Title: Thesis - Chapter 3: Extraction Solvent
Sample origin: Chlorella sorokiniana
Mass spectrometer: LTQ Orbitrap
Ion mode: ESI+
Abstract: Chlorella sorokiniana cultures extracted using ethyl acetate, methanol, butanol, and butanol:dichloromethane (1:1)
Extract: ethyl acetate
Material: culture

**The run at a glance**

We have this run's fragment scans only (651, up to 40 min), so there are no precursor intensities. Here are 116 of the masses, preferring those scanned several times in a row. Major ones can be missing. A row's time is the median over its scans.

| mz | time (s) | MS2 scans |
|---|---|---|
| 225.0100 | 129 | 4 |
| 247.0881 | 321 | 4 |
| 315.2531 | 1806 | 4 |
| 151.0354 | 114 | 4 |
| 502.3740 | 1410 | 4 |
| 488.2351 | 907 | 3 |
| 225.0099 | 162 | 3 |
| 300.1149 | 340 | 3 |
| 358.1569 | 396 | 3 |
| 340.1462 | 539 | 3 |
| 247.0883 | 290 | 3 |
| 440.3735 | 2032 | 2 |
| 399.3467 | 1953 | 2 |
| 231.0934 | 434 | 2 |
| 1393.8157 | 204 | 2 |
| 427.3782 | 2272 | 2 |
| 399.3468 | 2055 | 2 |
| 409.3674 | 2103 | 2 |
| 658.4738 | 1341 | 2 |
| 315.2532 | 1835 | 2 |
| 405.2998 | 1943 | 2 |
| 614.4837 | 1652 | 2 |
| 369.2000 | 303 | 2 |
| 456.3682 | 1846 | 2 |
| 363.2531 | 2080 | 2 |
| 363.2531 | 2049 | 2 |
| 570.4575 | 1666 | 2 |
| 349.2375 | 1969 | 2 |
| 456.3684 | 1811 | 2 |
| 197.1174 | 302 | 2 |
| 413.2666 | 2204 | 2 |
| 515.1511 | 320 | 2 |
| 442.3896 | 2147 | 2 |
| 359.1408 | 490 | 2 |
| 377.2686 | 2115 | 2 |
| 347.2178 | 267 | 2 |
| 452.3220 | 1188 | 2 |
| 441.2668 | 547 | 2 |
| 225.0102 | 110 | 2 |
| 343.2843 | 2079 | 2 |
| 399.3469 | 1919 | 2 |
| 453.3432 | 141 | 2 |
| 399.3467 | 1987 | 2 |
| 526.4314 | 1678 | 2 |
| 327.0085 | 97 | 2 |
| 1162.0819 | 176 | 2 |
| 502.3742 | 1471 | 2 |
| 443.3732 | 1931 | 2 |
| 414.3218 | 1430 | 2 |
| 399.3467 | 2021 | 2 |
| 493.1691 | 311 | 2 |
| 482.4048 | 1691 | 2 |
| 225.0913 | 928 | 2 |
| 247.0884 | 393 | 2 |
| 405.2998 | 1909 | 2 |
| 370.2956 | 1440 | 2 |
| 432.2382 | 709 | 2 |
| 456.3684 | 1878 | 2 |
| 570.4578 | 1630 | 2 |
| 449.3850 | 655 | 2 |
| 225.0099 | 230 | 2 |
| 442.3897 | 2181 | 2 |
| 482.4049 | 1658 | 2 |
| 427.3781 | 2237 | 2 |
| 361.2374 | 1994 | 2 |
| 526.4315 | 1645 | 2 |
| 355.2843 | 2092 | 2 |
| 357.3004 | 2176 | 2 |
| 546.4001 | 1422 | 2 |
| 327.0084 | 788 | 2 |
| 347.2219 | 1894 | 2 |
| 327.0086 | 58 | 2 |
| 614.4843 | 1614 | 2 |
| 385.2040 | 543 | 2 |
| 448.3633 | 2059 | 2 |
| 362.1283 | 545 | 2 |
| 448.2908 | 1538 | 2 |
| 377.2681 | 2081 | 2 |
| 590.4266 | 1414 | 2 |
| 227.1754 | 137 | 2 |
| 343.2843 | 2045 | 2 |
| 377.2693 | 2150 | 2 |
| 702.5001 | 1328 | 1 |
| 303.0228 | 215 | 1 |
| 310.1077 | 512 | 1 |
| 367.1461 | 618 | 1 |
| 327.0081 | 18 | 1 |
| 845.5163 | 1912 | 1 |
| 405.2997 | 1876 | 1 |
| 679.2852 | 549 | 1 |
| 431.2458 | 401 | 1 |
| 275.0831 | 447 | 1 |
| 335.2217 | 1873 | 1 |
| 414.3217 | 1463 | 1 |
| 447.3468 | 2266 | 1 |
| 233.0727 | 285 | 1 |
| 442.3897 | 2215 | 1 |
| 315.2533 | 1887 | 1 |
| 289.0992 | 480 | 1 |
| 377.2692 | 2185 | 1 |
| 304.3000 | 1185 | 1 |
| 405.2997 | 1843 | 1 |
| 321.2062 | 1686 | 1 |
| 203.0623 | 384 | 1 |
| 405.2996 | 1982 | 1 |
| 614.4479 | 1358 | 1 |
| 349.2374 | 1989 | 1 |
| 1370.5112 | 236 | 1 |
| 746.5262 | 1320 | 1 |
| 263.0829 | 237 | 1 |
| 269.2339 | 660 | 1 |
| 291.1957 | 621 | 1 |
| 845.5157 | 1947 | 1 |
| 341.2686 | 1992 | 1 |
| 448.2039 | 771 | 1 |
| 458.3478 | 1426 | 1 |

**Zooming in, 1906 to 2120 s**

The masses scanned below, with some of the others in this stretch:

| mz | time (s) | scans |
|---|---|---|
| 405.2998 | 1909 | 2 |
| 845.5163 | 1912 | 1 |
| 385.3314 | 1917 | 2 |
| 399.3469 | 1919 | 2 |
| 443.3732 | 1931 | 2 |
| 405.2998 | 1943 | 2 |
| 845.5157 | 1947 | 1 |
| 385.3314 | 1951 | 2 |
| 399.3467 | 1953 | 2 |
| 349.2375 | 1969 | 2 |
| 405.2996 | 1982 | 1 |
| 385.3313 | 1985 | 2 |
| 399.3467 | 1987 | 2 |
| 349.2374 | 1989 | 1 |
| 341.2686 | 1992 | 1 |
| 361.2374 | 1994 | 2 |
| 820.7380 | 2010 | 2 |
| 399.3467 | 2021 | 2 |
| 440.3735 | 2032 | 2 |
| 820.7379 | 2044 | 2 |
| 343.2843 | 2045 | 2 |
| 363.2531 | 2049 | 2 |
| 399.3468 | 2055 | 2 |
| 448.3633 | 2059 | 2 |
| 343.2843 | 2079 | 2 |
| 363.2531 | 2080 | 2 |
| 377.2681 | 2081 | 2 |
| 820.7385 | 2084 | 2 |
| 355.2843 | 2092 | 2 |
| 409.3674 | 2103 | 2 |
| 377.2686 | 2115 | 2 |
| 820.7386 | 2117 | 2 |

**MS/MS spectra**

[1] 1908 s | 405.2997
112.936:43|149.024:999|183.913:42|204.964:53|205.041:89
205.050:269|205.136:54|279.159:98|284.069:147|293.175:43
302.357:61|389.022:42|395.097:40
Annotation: Tentative composition C25H41O4+.
Fragment ions: 293.175: C17H25O4+; 279.159: C16H23O4+

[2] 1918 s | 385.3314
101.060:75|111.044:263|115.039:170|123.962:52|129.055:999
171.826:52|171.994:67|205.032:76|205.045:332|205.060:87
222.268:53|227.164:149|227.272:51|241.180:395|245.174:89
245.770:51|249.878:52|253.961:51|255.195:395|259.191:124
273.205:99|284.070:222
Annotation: C23H45O4+; most likely C23H44O4 as [M+H]+. No structure assigned.
Fragment ions: 273.205: C15H29O4+; 259.191: C14H27O4+; 255.195: C15H27O3+; 245.174: C13H25O4+; 241.180: C14H25O3+; 227.164: C13H23O3+; 129.055: C6H9O3+; 115.039: C5H7O3+; 111.044: C6H7O2+; 101.060: C5H9O2+

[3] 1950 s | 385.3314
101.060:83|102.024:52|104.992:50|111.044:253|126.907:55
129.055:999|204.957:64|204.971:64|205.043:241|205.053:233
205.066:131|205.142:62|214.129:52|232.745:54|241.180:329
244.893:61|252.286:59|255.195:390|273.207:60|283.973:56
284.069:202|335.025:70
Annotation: Formula candidates: C23H45O4+ 0.70. Top candidate: [M+H]+ of C23H44O4. Assuming C23H45O4+: fragments: 273.207 C15H29O4+, 255.195 C15H27O3+, 241.180 C14H25O3+, 129.055 C6H9O3+, 111.044 C6H7O2+, 101.060 C5H9O2+. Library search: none.

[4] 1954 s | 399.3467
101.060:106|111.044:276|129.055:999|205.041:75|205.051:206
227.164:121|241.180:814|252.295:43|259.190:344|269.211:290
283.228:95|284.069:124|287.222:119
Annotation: Tentatively 6-O-(2-ethylhexyl) 1-O-(8-methylnonyl) hexanedioate, CCCCC(CC)COC(=O)CCCCC(=O)OCCCCCCCC(C)C or a related isomer (C24H46O4, [M+H]+). Class: Fatty Acyls.
Fragment ions: 287.222: C16H31O4+; 269.211: C16H29O3+; 259.190: C14H27O4+; 241.180: C14H25O3+; 227.164: C13H23O3+; 129.055: C6H9O3+; 111.044: C6H7O2+; 101.060: C5H9O2+

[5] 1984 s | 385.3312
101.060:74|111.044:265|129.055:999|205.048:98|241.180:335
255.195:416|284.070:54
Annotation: C23H45O4+; most likely C23H44O4 as [M+H]+. No structure assigned.
Fragment ions: 255.195: C15H27O3+; 241.180: C14H25O3+; 129.055: C6H9O3+; 111.044: C6H7O2+; 101.060: C5H9O2+

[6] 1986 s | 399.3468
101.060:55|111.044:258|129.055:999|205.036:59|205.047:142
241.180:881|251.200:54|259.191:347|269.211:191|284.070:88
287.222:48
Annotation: Tentatively 6-O-(2-ethylhexyl) 1-O-(8-methylnonyl) hexanedioate, CCCCC(CC)COC(=O)CCCCC(=O)OCCCCCCCC(C)C or a related isomer (C24H46O4, [M+H]+). Class: Fatty Acyls.
Fragment ions: 287.222: C16H31O4+; 269.211: C16H29O3+; 259.191: C14H27O4+; 241.180: C14H25O3+; 129.055: C6H9O3+; 111.044: C6H7O2+; 101.060: C5H9O2+

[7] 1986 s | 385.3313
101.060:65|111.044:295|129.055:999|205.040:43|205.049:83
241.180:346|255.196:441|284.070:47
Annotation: C23H45O4+; most likely C23H44O4 as [M+H]+. No structure assigned.
Fragment ions: 255.196: C15H27O3+; 241.180: C14H25O3+; 129.055: C6H9O3+; 111.044: C6H7O2+; 101.060: C5H9O2+

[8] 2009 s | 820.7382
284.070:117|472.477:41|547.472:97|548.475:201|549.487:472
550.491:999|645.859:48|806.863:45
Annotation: Lipid: TG 48:2 (C51H94O6, [M+NH4]+). Only the total of carbons and double bonds is known.
Fragment ions: 549.487: C35H65O4+; 547.472: C35H63O4+

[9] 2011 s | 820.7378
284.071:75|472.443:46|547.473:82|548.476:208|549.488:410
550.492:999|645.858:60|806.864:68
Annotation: Lipid: TG 48:2 (C51H94O6, [M+NH4]+).
Fragment ions: 549.488: C35H65O4+; 547.473: C35H63O4+

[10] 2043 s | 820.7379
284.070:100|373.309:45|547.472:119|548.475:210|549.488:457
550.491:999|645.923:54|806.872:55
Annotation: Lipid: TG 48:2 (C51H94O6, [M+NH4]+).
Fragment ions: 549.488: C35H65O4+; 547.472: C35H63O4+

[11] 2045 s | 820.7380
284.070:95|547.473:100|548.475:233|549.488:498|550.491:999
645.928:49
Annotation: triacylglycerol; TG 48:2; C51H94O6; [M+NH4]+.
Fragment ions: 549.488: C35H65O4+; 547.473: C35H63O4+

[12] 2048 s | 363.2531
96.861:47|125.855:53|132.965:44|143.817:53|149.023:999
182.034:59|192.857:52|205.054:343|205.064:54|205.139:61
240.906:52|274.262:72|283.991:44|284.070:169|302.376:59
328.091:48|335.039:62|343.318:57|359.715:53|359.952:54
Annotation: Tentatively Diheptyl phthalate, CCCCCCCOC(=O)c1ccccc1C(=O)OCCCCCCC or a related isomer (C22H34O4, [M+H]+). This scan alone may not settle the call.

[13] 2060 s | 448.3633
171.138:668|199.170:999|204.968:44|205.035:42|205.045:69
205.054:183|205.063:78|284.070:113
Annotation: Small ions: 171.138 C10H19O2+. Formula candidates: C24H50NO6+ 0.36. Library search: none.

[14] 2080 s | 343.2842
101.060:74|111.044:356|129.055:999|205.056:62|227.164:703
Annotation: C20H39O4+; most likely C20H38O4 as [M+H]+. No structure assigned. Class: Fatty Acyls.
Structure candidates for C20H38O4 [M+H]+, most likely first: diheptyl hexanedioate, CCCCCCCOC(=O)CCCCC(=O)OCCCCCCC: 43%; bis(2-ethylpentyl) hexanedioate, CCCC(CC)COC(=O)CCCCC(=O)OCC(CC)CCC: 4%; none of these: 53%
Fragment ions: 227.164: C13H23O3+; 129.055: C6H9O3+; 111.044: C6H7O2+; 101.060: C5H9O2+

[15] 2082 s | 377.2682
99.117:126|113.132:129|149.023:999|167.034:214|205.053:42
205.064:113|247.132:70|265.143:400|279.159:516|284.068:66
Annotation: Tentatively 2-O-decyl 1-O-pentyl benzene-1,2-dicarboxylate, CCCCCCCCCCOC(=O)c1ccccc1C(=O)OCCCCC or a related isomer (C23H36O4, [M+H]+). Class: Benzene and substituted derivatives.
Fragment ions: 279.159: C16H23O4+ loss of C7H14; 265.143: C15H21O4+; 247.132: C15H19O3+; 167.034: C8H7O4+; 113.132: C8H17+; 99.117: C7H15+

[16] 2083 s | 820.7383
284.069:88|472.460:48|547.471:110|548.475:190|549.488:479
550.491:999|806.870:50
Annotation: [M+NH4]+ of TG 48:2, C51H94O6 (rule-based lipid annotation).
Fragment ions: 549.488: C35H65O4+; 547.471: C35H63O4+

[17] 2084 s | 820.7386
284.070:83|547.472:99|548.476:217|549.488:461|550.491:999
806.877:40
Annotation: Lipid: TG 48:2 (C51H94O6, [M+NH4]+).
Fragment ions: 549.488: C35H65O4+; 547.472: C35H63O4+

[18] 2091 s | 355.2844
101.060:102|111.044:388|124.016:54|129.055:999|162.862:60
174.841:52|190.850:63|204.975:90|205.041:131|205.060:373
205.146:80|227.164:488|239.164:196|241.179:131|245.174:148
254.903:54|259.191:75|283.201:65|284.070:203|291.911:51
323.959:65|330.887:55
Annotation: Tentative composition C21H39O4+.
Fragment ions: 259.191: C14H27O4+ loss of C7H12; 241.179: C14H25O3+; 239.164: C14H23O3+; 227.164: C13H23O3+; 129.055: C6H9O3+; 111.044: C6H7O2+; 101.060: C5H9O2+

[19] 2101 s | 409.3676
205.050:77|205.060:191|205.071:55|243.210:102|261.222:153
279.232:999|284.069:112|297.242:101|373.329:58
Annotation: C26H49O3+; most likely C26H48O3 as [M+H]+. No structure assigned.
Fragment ions: 297.242: C18H33O3+; 279.232: C18H31O2+

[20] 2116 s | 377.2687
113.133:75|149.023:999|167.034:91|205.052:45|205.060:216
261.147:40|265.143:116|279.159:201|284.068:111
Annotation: Formula candidates: C23H37O4+ 0.64. Assuming C23H37O4+: peaks explained: 279.159 C16H23O4+, 265.143 C15H21O4+, 167.034 C8H7O4+, 113.133 C8H17+. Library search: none.

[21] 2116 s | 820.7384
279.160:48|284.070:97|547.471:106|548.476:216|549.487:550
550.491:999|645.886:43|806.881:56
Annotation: triacylglycerol; TG 48:2; C51H94O6; [M+NH4]+. Only the total of carbons and double bonds is known.
Fragment ions: 549.487: C35H65O4+; 547.471: C35H63O4+

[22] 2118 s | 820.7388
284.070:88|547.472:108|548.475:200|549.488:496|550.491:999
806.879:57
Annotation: [M+NH4]+ of TG 48:2, C51H94O6 (rule-based lipid annotation).
Fragment ions: 549.488: C35H65O4+; 547.472: C35H63O4+

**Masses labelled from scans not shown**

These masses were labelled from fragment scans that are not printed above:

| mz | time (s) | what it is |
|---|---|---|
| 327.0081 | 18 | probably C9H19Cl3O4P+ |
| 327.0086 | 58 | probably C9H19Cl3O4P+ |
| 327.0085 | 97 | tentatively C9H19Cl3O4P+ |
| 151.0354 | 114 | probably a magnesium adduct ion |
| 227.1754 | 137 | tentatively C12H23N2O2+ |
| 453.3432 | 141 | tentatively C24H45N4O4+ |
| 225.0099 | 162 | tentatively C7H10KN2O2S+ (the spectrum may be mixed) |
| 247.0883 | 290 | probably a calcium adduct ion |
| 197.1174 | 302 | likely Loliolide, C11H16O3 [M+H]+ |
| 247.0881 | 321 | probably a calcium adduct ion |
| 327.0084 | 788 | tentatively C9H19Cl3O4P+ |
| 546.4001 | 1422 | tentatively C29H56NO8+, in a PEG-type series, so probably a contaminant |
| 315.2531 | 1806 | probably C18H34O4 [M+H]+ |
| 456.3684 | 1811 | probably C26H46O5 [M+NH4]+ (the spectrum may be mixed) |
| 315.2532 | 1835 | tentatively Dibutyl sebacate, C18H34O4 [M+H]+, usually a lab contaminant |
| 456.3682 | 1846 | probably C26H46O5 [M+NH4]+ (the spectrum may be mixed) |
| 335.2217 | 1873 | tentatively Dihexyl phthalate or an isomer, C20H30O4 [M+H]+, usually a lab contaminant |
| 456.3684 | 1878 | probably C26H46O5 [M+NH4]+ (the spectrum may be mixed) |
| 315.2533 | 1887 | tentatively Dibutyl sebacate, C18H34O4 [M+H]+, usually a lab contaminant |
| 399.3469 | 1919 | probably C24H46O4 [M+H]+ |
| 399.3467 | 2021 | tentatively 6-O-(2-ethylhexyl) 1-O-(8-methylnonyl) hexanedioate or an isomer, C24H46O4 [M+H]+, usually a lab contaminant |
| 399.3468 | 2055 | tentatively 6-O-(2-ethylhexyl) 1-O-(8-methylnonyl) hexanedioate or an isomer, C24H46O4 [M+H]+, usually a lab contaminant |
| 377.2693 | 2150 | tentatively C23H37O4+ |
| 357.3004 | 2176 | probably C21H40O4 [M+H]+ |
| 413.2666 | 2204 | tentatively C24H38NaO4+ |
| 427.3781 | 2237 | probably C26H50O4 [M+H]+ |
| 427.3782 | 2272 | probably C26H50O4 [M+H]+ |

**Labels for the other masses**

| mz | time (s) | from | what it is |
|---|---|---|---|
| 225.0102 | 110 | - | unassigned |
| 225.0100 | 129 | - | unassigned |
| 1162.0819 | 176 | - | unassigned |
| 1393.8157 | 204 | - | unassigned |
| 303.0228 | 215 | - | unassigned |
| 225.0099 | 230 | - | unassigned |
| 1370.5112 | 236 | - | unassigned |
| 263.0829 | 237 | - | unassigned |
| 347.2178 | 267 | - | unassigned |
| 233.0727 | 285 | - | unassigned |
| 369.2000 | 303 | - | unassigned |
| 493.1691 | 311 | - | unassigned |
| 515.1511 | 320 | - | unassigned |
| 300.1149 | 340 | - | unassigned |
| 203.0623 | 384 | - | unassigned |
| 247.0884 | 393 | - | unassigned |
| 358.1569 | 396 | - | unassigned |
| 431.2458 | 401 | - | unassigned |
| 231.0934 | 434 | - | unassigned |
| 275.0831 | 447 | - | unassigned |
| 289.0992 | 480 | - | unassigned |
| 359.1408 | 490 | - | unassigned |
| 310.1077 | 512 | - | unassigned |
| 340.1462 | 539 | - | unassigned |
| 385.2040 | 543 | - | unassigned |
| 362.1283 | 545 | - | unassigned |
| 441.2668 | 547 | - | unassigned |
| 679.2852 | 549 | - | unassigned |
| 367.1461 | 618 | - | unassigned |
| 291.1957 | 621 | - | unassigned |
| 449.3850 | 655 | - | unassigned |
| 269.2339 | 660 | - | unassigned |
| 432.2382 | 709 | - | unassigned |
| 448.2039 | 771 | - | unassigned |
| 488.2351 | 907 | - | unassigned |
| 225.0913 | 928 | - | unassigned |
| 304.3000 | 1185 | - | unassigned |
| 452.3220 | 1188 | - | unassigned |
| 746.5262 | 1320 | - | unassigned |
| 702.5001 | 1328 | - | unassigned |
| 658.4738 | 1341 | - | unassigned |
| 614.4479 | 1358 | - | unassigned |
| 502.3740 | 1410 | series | likely an ethoxylated polymer, one of a series 44.026 Da apart in neutral mass |
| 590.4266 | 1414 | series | likely an ethoxylated polymer, one of a series 44.026 Da apart in neutral mass |
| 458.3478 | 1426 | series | likely an ethoxylated polymer, one of a series 44.026 Da apart in neutral mass |
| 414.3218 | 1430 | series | likely an ethoxylated polymer, one of a series 44.026 Da apart in neutral mass |
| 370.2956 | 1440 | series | likely an ethoxylated polymer, one of a series 44.026 Da apart in neutral mass |
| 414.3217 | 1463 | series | likely an ethoxylated polymer, one of a series 44.026 Da apart in neutral mass |
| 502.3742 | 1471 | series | likely an ethoxylated polymer, one of a series 44.026 Da apart in neutral mass |
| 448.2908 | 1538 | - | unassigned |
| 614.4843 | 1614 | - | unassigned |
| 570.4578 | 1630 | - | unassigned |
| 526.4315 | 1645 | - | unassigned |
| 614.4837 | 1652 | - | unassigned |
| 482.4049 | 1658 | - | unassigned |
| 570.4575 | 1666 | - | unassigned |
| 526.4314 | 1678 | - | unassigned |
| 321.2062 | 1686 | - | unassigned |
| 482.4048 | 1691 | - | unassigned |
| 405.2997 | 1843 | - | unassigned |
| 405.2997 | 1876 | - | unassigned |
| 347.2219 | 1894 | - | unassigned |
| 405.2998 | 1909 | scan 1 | tentatively C25H41O4+ |
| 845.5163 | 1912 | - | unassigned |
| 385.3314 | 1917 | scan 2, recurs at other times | probably C23H44O4 [M+H]+ (perhaps background, or a peak's tail) |
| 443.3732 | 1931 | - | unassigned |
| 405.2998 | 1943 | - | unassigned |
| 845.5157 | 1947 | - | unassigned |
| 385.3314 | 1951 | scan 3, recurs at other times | unassigned (perhaps background, or a peak's tail) |
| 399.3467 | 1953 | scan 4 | tentatively 6-O-(2-ethylhexyl) 1-O-(8-methylnonyl) hexanedioate or an isomer, C24H46O4 [M+H]+, usually a lab contaminant |
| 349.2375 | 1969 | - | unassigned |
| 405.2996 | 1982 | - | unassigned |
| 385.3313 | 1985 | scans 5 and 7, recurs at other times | probably C23H44O4 [M+H]+ (perhaps background, or a peak's tail) |
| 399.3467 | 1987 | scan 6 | tentatively 6-O-(2-ethylhexyl) 1-O-(8-methylnonyl) hexanedioate or an isomer, C24H46O4 [M+H]+, usually a lab contaminant |
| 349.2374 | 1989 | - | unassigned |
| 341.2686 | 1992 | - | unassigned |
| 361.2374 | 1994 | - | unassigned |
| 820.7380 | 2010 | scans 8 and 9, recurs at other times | TG 48:2, C51H94O6 [M+NH4]+ (perhaps background, or a peak's tail) |
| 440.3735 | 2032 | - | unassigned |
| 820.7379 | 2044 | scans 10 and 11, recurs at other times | TG 48:2, C51H94O6 [M+NH4]+ (perhaps background, or a peak's tail) |
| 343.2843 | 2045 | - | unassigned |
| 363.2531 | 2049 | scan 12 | tentatively Diheptyl phthalate or an isomer, C22H34O4 [M+H]+, usually a lab contaminant |
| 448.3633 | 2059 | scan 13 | unassigned |
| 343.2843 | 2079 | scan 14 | probably C20H38O4 [M+H]+ |
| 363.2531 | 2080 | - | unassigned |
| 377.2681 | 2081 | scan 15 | tentatively 2-O-decyl 1-O-pentyl benzene-1,2-dicarboxylate or an isomer, C23H36O4 [M+H]+, usually a lab contaminant |
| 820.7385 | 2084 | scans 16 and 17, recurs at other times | TG 48:2, C51H94O6 [M+NH4]+ (perhaps background, or a peak's tail) |
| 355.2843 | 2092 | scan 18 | tentatively C21H39O4+ |
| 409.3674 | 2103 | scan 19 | probably C26H48O3 [M+H]+ |
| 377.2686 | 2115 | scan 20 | unassigned |
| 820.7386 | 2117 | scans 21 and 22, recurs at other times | TG 48:2, C51H94O6 [M+NH4]+ (perhaps background, or a peak's tail) |
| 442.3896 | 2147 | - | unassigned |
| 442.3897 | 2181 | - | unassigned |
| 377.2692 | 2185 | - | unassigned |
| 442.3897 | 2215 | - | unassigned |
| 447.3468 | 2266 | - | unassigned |